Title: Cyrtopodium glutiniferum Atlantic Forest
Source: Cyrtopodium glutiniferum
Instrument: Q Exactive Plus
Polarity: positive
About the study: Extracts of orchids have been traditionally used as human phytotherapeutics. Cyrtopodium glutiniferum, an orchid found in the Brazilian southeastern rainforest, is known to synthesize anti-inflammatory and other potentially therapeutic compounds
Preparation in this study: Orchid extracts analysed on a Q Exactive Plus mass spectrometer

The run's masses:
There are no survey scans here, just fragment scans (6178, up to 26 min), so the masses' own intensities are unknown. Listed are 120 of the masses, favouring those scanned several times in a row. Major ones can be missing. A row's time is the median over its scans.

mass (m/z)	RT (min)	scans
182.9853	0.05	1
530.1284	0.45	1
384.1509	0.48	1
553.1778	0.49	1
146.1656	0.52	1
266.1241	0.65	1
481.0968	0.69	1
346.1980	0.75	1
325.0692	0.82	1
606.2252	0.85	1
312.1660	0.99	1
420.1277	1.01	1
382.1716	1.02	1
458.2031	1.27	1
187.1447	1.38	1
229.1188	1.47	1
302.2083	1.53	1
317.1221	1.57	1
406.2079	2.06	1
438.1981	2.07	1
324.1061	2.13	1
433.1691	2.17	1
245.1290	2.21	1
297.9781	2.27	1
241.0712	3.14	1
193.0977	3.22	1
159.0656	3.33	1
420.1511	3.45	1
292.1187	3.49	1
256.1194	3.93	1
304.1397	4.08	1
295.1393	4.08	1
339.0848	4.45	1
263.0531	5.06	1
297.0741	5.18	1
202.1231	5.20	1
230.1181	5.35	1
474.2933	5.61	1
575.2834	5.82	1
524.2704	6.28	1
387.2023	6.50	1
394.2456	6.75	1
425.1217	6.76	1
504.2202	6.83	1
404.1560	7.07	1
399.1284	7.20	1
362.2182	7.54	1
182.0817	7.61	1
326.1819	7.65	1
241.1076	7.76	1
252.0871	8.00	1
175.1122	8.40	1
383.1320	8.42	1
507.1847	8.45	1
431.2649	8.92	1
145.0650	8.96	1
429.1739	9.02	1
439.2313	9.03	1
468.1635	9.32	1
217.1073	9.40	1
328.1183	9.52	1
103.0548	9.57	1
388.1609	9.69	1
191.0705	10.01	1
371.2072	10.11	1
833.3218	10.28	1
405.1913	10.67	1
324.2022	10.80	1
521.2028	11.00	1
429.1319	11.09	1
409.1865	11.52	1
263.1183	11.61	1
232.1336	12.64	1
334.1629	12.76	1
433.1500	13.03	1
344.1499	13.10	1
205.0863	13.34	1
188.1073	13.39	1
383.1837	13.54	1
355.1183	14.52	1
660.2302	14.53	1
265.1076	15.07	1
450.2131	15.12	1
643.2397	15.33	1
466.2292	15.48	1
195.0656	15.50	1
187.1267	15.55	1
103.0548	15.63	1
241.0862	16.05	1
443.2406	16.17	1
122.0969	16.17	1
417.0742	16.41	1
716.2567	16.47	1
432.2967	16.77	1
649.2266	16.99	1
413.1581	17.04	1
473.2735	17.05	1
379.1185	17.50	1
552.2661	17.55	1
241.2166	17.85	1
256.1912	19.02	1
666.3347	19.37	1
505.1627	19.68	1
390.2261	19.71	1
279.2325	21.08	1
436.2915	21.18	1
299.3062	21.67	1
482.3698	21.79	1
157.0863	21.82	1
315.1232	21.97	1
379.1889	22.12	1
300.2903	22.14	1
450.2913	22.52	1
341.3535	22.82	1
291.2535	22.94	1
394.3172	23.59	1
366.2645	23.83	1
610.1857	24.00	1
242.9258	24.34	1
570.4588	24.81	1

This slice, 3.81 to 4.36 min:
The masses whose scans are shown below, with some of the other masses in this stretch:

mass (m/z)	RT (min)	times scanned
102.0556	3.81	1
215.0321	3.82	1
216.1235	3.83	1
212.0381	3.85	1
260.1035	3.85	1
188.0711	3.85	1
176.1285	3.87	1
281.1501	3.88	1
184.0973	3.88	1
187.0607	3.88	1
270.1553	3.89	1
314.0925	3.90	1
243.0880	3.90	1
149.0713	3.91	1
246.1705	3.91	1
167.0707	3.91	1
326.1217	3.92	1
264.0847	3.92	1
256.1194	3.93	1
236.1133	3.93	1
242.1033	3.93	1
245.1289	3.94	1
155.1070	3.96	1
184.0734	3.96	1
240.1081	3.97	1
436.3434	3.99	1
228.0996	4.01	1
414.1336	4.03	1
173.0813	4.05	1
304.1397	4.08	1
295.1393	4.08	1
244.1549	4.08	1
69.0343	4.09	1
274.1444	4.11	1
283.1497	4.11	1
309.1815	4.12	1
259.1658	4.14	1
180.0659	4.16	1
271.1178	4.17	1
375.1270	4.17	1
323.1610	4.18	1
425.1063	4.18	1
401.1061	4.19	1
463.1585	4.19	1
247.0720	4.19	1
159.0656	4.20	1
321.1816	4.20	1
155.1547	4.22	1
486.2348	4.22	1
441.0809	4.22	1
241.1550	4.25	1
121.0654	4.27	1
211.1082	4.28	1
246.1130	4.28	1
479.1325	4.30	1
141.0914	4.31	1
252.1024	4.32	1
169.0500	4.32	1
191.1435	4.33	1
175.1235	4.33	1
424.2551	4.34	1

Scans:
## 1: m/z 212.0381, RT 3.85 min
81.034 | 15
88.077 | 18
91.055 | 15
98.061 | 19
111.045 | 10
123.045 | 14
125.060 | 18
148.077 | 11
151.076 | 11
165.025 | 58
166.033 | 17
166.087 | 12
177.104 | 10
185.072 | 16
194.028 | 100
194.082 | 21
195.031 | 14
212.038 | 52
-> Best ion formula, uncertain: C9H10NO3S+. The call may need more than this one scan.
Peak assignments: 81.034 C5H5O+ loss of C4H5NO2S; 91.055 C7H7+ loss of C2H3NO3S; 98.061 C5H8NO+ loss of C4H2O2S; 111.045 C6H7O2+ loss of C3H3NOS; 123.045 C7H7O2+ loss of C2H3NOS; 125.060 C7H9O2+ loss of C2HNOS; 148.077 C9H10NO+ loss of O2S; 165.025 C8H7NOS+•; 166.033 C8H8NOS+ loss of CH2O2; 194.028 C9H8NO2S+ loss of H2O; 212.038 C9H10NO3S+ (precursor)

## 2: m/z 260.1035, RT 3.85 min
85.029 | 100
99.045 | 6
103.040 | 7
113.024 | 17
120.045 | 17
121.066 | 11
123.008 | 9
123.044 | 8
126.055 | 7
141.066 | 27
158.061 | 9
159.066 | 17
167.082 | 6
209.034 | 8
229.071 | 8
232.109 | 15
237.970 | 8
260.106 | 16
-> Best ion formula, uncertain: C13H14N3O3+.
Peak assignments: 85.029 C4H5O2+ loss of C9H9N3O; 99.045 C5H7O2+ loss of C8H7N3O; 103.040 C4H7O3+ loss of C9H7N3; 113.024 C5H5O3+ loss of C8H9N3; 120.045 C7H6NO+ loss of C6H8N2O2; 121.066 C8H9O+ loss of C5H5N3O2; 123.044 C7H7O2+ loss of C6H7N3O; 126.055 C6H8NO2+ loss of C7H6N2O; 141.066 C6H9N2O2+ loss of C7H5NO; 158.061 C10H8NO+ loss of C3H6N2O2; 167.082 C8H11N2O2+ loss of C5H3NO; 232.109 C12H14N3O2+ loss of CO; 260.106 C13H14N3O3+ (precursor)

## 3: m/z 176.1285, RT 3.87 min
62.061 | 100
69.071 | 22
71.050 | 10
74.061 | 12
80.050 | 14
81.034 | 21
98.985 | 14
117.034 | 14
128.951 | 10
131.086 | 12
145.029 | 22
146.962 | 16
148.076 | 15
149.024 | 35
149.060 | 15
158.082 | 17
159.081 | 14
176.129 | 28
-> C8H18NO3+; most likely C8H17NO3 as [M+H]+. No structure assigned.

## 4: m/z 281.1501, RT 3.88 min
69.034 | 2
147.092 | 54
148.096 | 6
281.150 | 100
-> Best ion formula, uncertain: C14H21N2O4+.
Peak assignments: 147.092 C9H11N2+ loss of C5H10O4; 281.150 C14H21N2O4+ (precursor)

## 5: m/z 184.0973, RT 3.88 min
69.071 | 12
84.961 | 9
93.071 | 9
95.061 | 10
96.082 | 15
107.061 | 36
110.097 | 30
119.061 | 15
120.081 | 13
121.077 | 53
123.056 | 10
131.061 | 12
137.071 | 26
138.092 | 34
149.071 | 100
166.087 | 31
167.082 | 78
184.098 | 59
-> Ion formula C9H14NO3+; adduct and structure open. Another ion of the same compound would help confirm this. Some main peaks are unassigned, so the spectrum may be mixed.

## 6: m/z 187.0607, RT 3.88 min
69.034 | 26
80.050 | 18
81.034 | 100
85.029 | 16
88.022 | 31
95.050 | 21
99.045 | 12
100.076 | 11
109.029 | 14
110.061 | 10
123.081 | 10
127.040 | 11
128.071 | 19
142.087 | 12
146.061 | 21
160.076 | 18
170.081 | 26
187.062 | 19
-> Ion formula C8H11O5+; adduct and structure open.
Peak assignments: 69.034 C4H5O+ loss of C4H6O4; 81.034 C5H5O+ loss of C3H6O4; 85.029 C4H5O2+ loss of C4H6O3; 95.050 C6H7O+ loss of C2H4O4; 99.045 C5H7O2+ loss of C3H4O3; 109.029 C6H5O2+ loss of C2H6O3; 127.040 C6H7O3+ loss of C2H4O2; 187.062 C8H11O5+ (precursor)
Chance of each structure for C8H12O6 [M+H-H2O]+: CC(=O)OC1C(O)C2COC(O2)C1O, p=13%; CC(=O)OC1C2OCC(O2)C(O)C1O, p=12%; other, p=75%

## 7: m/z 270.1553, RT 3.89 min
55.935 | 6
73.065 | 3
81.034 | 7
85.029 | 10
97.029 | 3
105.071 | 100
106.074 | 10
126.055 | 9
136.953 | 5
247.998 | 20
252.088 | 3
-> Best ion formula, uncertain: C10H24NO7+. Another ion of the same compound would help confirm this.
Peak assignments: 81.034 C5H5O+; 85.029 C4H5O2+; 105.071 C8H9+

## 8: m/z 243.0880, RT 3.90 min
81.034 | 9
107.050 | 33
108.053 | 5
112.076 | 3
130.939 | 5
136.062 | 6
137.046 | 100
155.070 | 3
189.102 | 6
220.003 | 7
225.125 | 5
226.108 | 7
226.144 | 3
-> Ranked ion formulas (unconfirmed): C12H11N4O2+, score 0.66. If right, neutral C12H10N4O2, [M+H]+. Under C12H11N4O2+: assigned ions: 137.046 C5H5N4O+, 107.050 C7H7O+, 81.034 C5H5O+. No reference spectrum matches.

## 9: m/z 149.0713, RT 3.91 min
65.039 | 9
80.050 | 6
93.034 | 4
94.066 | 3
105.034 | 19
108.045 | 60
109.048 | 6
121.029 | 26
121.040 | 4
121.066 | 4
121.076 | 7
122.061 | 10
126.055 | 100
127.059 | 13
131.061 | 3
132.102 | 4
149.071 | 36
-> Best ion formula, uncertain: C8H9N2O+.

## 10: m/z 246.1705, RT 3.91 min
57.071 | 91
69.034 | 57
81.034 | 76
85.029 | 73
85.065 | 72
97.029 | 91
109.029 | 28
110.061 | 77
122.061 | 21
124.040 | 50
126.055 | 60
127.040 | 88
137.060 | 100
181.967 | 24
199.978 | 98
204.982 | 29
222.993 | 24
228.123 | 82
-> Best ion formula, uncertain: C12H24NO4+.
Peak assignments: 57.071 C4H9+ loss of C8H15NO4; 69.034 C4H5O+ loss of C8H19NO3; 81.034 C5H5O+; 85.029 C4H5O2+ loss of C8H19NO2; 85.065 C5H9O+ loss of C7H15NO3; 97.029 C5H5O2+; 109.029 C6H5O2+; 127.040 C6H7O3+

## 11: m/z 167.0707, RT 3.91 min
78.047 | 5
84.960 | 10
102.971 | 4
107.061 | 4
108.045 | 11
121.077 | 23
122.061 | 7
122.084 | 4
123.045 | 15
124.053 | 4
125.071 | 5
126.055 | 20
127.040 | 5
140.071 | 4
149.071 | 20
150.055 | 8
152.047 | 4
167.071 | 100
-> Ion formula C9H11O3+; adduct and structure open.

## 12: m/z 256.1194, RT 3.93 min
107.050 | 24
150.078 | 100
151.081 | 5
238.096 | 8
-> Low-mass fragments fit 150.078 C6H8N5+, 107.050 C7H7O+. Ranked ion formulas (unconfirmed): C13H14N5O+, score 0.23. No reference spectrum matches.

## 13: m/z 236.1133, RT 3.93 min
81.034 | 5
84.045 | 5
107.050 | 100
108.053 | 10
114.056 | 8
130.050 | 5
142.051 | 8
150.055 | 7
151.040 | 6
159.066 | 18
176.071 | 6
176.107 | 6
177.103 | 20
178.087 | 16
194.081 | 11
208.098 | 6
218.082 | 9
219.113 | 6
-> Tentatively triacetin, CC(=O)OCC(COC(C)=O)OC(C)=O (C9H14O6, [M+NH4]+). The call may need more than this one scan.
Peak assignments: 81.034 C5H5O+; 107.050 C7H7O+; 150.055 C8H8NO2+; 151.040 C8H7O3+; 159.066 C7H11O4+ loss of C2H7NO2
Chance of each structure for C9H14O6 [M+NH4]+: triacetin, CC(=O)OCC(COC(C)=O)OC(C)=O, p=57%; 1,1-diacetyloxypropan-2-yl acetate, CC(=O)OC(C)C(OC(C)=O)OC(C)=O, p=3%; other, p=40%

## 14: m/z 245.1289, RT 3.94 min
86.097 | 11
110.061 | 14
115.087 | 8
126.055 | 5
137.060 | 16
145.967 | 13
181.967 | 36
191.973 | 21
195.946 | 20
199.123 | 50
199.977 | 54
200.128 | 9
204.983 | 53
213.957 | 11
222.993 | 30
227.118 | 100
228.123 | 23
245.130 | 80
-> C14H17N2O2+; most likely C14H16N2O2 as [M+H]+. No structure assigned.

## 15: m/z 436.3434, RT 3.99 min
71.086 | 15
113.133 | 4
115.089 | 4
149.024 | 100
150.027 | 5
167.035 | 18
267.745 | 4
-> C26H46NO4+; most likely C26H42O4 as [M+NH4]+. No structure assigned.
Peak assignments: 71.086 C5H11+; 113.133 C8H17+; 149.024 C8H5O3+; 167.035 C8H7O4+
Chance of each structure for C26H42O4 [M+NH4]+: Dinonyl phthalate, CCCCCCCCCOC(=O)c1ccccc1C(=O)OCCCCCCCCC, p=10%; dinonan-2-yl benzene-1,3-dicarboxylate, CCCCCCCC(C)OC(=O)c1cccc(C(=O)OC(C)CCCCCCC)c1, p=3%; Di(2,6-dimethyl-4-heptyl) phthalate, CC(C)CC(CC(C)C)OC(=O)c1ccccc1C(=O)OC(CC(C)C)CC(C)C, p=3%; other, p=84%

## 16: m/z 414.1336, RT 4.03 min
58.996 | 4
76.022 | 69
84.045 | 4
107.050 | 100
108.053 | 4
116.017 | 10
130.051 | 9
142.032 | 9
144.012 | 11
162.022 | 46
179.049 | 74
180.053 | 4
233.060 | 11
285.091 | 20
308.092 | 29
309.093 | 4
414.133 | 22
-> Tentatively S-(4-Hydroxybenzyl)glutathione, NC(CCC(=O)NC(CSCc1ccc(O)cc1)C(=O)NCC(=O)O)C(=O)O or a related isomer (C17H23N3O7S, [M+H]+).
Peak assignments: 76.022 C2H6NS+; 84.045 C4H6NO+; 107.050 C7H7O+; 116.017 C4H6NOS+; 130.051 C5H8NO3+; 142.032 C6H8NOS+; 144.012 C5H6NO2S+; 162.022 C5H8NO3S+; 179.049 C5H11N2O3S+; 233.060 C8H13N2O4S+ loss of C9H11NO3; 285.091 C12H17N2O4S+ loss of C5H7NO3; 308.092 C15H16O7+•; 414.133 C17H24N3O7S+ (precursor)
Chance of each structure for C17H23N3O7S [M+H]+: S-(4-Hydroxybenzyl)glutathione, NC(CCC(=O)NC(CSCc1ccc(O)cc1)C(=O)NCC(=O)O)C(=O)O, p=8%; NC(CCC(=O)NC(CSCc1ccccc1O)C(=O)NCC(=O)O)C(=O)O, p=3%; other, p=89%

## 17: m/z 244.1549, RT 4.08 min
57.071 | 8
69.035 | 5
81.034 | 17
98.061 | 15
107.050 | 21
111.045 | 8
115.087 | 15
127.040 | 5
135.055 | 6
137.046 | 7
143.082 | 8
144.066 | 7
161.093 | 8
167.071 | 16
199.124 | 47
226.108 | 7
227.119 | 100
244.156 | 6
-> Low-mass fragments fit 144.066 C6H10NO3+, 111.045 C6H7O2+, 98.061 C5H8NO+, 81.034 C5H5O+. No formula scored well. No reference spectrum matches.

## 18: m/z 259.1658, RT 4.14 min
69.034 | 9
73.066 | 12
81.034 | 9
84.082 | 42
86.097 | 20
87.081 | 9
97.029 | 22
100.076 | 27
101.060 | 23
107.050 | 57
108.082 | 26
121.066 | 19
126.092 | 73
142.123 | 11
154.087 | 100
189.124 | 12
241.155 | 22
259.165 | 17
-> C12H23N2O4+; most likely C12H22N2O4 as [M+H]+. No structure assigned.
Peak assignments: 69.034 C4H5O+ loss of C8H18N2O3; 73.066 C4H9O+ loss of C8H14N2O3; 81.034 C5H5O+ loss of C7H18N2O3; 84.082 C5H10N+ loss of C7H13NO4; 86.097 C5H12N+ loss of C7H11NO4; 87.081 C5H11O+ loss of C7H12N2O3; 97.029 C5H5O2+ loss of C7H18N2O2; 100.076 C5H10NO+ loss of C7H13NO3; 101.060 C5H9O2+ loss of C7H14N2O2; 107.050 C7H7O+; 108.082 C7H10N+ loss of C5H13NO4; 121.066 C8H9O+; 126.092 C7H12NO+ loss of C5H11NO3; 142.123 C8H16NO+ loss of C4H7NO3; 154.087 C8H12NO2+ loss of C4H11NO2; 189.124 C8H17N2O3+ loss of C4H6O; 241.155 C12H21N2O3+ loss of H2O; 259.165 C12H23N2O4+ (precursor)

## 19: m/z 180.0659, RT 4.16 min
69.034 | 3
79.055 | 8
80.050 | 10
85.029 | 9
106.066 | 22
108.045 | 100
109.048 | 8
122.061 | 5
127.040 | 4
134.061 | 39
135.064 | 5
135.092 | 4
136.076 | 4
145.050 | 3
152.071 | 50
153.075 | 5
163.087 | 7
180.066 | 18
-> Ion formula C9H10NO3+; adduct and structure open.
Peak assignments: 79.055 C6H7+ loss of C3H3NO3; 80.050 C5H6N+ loss of C4H4O3; 85.029 C4H5O2+ loss of C5H5NO; 106.066 C7H8N+ loss of C2H2O3; 108.045 C6H6NO+ loss of C3H4O2; 122.061 C7H8NO+ loss of C2H2O2; 134.061 C8H8NO+ loss of CH2O2; 152.071 C8H10NO2+ loss of CO; 180.066 C9H10NO3+ (precursor)
Chance of each structure: alapyridaine, CC(C(=O)[O-])[n+]1cc(O)ccc1CO as [M+H-H2O]+, p=4%; 2-[2-formyl-5-(hydroxymethyl)pyrrol-1-yl]propanoic acid, CC(C(=O)O)n1c(C=O)ccc1CO as [M+H-H2O]+ (in silico), p=4%; CC1C(=O)OCc2ccc(C=O)n21 as [M+H]+, p=3%; other, p=89%

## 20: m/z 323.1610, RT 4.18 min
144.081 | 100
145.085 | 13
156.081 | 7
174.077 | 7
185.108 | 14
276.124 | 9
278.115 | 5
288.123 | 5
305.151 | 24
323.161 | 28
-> C16H23N2O5+; most likely C16H22N2O5 as [M+H]+. No structure assigned.
Peak assignments: 144.081 C10H10N+ loss of C6H13NO5; 156.081 C11H10N+ loss of C5H13NO5; 174.077 C7H12NO4+ loss of C9H11NO; 185.108 C12H13N2+ loss of C4H10O5; 276.124 C15H18NO4+ loss of CH5NO; 305.151 C16H21N2O4+ loss of H2O; 323.161 C16H23N2O5+ (precursor)
Chance of each structure for C16H22N2O5 [M+H]+: OCC1OC(O)C(NCCc2c[nH]c3ccccc23)C(O)C1O (in silico), p=7%; NCCc1cn(C2OC(CO)C(O)C(O)C2O)c2ccccc12, p=6%; OCC1OC(NCCc2c[nH]c3ccccc23)C(O)C(O)C1O (in silico), p=3%; other, p=84%

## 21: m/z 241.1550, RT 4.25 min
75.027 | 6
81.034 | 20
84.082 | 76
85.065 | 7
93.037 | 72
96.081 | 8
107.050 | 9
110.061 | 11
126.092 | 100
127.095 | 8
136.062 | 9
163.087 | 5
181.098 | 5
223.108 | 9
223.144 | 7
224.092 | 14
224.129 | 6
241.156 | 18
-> Ion formula C12H21N2O3+; adduct and structure open.
Peak assignments: 81.034 C5H5O+ loss of C7H16N2O2; 84.082 C5H10N+ loss of C7H11NO3; 85.065 C5H9O+ loss of C7H12N2O2; 96.081 C6H10N+ loss of C6H11NO3; 107.050 C7H7O+ loss of C5H14N2O2; 110.061 C6H8NO+ loss of C6H13NO2; 126.092 C7H12NO+ loss of C5H9NO2; 163.087 C9H11N2O+; 181.098 C9H13N2O2+ loss of C3H8O; 224.129 C12H18NO3+ loss of NH3; 241.156 C12H21N2O3+ (precursor)

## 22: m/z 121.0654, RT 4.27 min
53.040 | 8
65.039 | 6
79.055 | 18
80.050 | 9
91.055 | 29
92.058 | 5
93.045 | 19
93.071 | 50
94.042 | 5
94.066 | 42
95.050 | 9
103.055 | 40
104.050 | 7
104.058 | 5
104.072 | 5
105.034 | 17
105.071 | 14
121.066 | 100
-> Ion formula C8H9O+; adduct and structure open.
Peak assignments: 53.040 C4H5+ loss of C4H4O; 65.039 C5H5+ loss of C3H4O; 79.055 C6H7+ loss of C2H2O; 91.055 C7H7+ loss of CH2O; 93.071 C7H9+ loss of CO; 94.042 C6H6O+•; 95.050 C6H7O+ loss of C2H2; 103.055 C8H7+ loss of H2O; 105.034 C7H5O+ loss of CH4; 121.066 C8H9O+ (precursor)

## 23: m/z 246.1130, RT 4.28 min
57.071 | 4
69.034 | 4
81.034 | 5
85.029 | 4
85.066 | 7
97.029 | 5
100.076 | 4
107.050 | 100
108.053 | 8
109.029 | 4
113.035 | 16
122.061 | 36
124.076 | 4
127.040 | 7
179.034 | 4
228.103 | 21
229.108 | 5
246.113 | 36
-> Ion formula C14H16NO3+; adduct and structure open.
Peak assignments: 69.034 C4H5O+ loss of C10H11NO2; 81.034 C5H5O+ loss of C9H11NO2; 85.029 C4H5O2+ loss of C10H11NO; 85.066 C5H9O+ loss of C9H7NO2; 97.029 C5H5O2+ loss of C9H11NO; 100.076 C5H10NO+ loss of C9H6O2; 107.050 C7H7O+ loss of C7H9NO2; 122.061 C7H8NO+ loss of C7H8O2; 127.040 C6H7O3+ loss of C8H9N; 228.103 C14H14NO2+ loss of H2O; 246.113 C14H16NO3+ (precursor)

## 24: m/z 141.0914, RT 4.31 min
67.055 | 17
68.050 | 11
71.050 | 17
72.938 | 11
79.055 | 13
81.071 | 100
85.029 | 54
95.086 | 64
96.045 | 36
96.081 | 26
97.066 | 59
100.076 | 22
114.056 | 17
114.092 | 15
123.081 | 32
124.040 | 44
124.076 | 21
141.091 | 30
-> Ion formula C8H13O2+; adduct and structure open.
Peak assignments: 67.055 C5H7+ loss of C3H6O2; 71.050 C4H7O+ loss of C4H6O; 79.055 C6H7+ loss of C2H6O2; 81.071 C6H9+ loss of C2H4O2; 85.029 C4H5O2+ loss of C4H8; 95.086 C7H11+ loss of CH2O2; 97.066 C6H9O+ loss of C2H4O; 123.081 C8H11O+ loss of H2O; 141.091 C8H13O2+ (precursor)
Chance of each structure for C8H12O2 [M+H]+: Dimedone, CC1(C)CC(=O)CC(=O)C1, p=8%; Vinylcyclohexene dioxide, C1CC2OC2CC1C1CO1, p=6%; 1,6-dimethyl-7-oxabicyclo[4.1.0]heptan-2-one, CC12CCCC(=O)C1(C)O2, p=5%; other, p=81%

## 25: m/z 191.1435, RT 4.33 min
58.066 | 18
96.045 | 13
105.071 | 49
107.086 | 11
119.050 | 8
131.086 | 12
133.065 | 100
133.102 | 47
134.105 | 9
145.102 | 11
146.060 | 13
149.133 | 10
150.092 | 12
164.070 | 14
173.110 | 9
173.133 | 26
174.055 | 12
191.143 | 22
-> Ion formula C13H19O+; adduct and structure open.
Peak assignments: 105.071 C8H9+ loss of C5H10O; 107.086 C8H11+ loss of C5H8O; 119.050 C8H7O+ loss of C5H12; 131.086 C10H11+ loss of C3H8O; 133.065 C9H9O+ loss of C4H10; 133.102 C10H13+ loss of C3H6O; 145.102 C11H13+ loss of C2H6O; 149.133 C11H17+ loss of C2H2O; 173.133 C13H17+ loss of H2O; 191.143 C13H19O+ (precursor)

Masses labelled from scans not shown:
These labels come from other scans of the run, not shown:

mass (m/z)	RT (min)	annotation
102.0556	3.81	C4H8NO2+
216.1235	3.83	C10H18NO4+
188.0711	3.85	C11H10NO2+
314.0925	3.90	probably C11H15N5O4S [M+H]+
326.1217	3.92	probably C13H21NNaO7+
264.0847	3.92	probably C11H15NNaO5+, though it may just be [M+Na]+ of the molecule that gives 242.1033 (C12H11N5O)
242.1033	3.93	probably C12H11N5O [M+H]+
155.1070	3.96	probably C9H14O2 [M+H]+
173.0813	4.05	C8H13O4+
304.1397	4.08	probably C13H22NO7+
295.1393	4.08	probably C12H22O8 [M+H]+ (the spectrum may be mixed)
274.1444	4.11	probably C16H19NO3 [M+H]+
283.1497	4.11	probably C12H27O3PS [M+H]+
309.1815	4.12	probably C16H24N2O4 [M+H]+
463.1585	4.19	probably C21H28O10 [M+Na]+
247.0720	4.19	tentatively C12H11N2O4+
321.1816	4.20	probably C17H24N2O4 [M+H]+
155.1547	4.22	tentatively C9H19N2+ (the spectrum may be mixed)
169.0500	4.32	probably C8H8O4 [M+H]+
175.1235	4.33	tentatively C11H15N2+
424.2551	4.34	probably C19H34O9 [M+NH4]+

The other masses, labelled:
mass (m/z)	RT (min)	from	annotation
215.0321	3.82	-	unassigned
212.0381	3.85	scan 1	tentatively C9H10NO3S+
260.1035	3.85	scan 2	tentatively C13H14N3O3+
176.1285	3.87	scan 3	probably C8H17NO3 [M+H]+
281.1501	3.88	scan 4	tentatively C14H21N2O4+
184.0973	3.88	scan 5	probably C9H14NO3+ (the spectrum may be mixed)
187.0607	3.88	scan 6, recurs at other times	C8H11O5+ (perhaps background, or a peak's tail)
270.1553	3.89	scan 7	tentatively C10H24NO7+
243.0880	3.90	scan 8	unassigned
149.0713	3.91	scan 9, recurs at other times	tentatively C8H9N2O+ (perhaps background, or a peak's tail)
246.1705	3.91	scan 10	tentatively C12H24NO4+
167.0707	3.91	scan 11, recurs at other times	probably C9H11O3+ (perhaps background, or a peak's tail)
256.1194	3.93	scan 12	unassigned
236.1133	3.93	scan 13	tentatively triacetin, C9H14O6 [M+NH4]+
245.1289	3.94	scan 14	probably C14H16N2O2 [M+H]+
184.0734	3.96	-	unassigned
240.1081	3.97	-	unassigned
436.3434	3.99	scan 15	probably C26H42O4 [M+NH4]+
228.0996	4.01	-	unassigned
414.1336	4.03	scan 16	tentatively S-(4-Hydroxybenzyl)glutathione or an isomer, C17H23N3O7S [M+H]+
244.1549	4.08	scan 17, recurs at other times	unassigned (perhaps background, or a peak's tail)
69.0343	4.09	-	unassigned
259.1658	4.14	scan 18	probably C12H22N2O4 [M+H]+
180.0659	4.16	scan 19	C9H10NO3+
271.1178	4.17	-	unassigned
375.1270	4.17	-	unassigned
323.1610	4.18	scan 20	probably C16H22N2O5 [M+H]+
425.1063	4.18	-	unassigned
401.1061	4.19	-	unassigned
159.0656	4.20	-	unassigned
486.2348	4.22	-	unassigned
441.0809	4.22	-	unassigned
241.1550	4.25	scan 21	C12H21N2O3+
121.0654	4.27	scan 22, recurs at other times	C8H9O+ (perhaps background, or a peak's tail)
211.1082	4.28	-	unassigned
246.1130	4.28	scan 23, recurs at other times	C14H16NO3+ (perhaps background, or a peak's tail)
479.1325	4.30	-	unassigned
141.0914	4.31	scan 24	C8H13O2+
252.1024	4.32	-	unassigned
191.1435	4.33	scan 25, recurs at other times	C13H19O+ (perhaps background, or a peak's tail)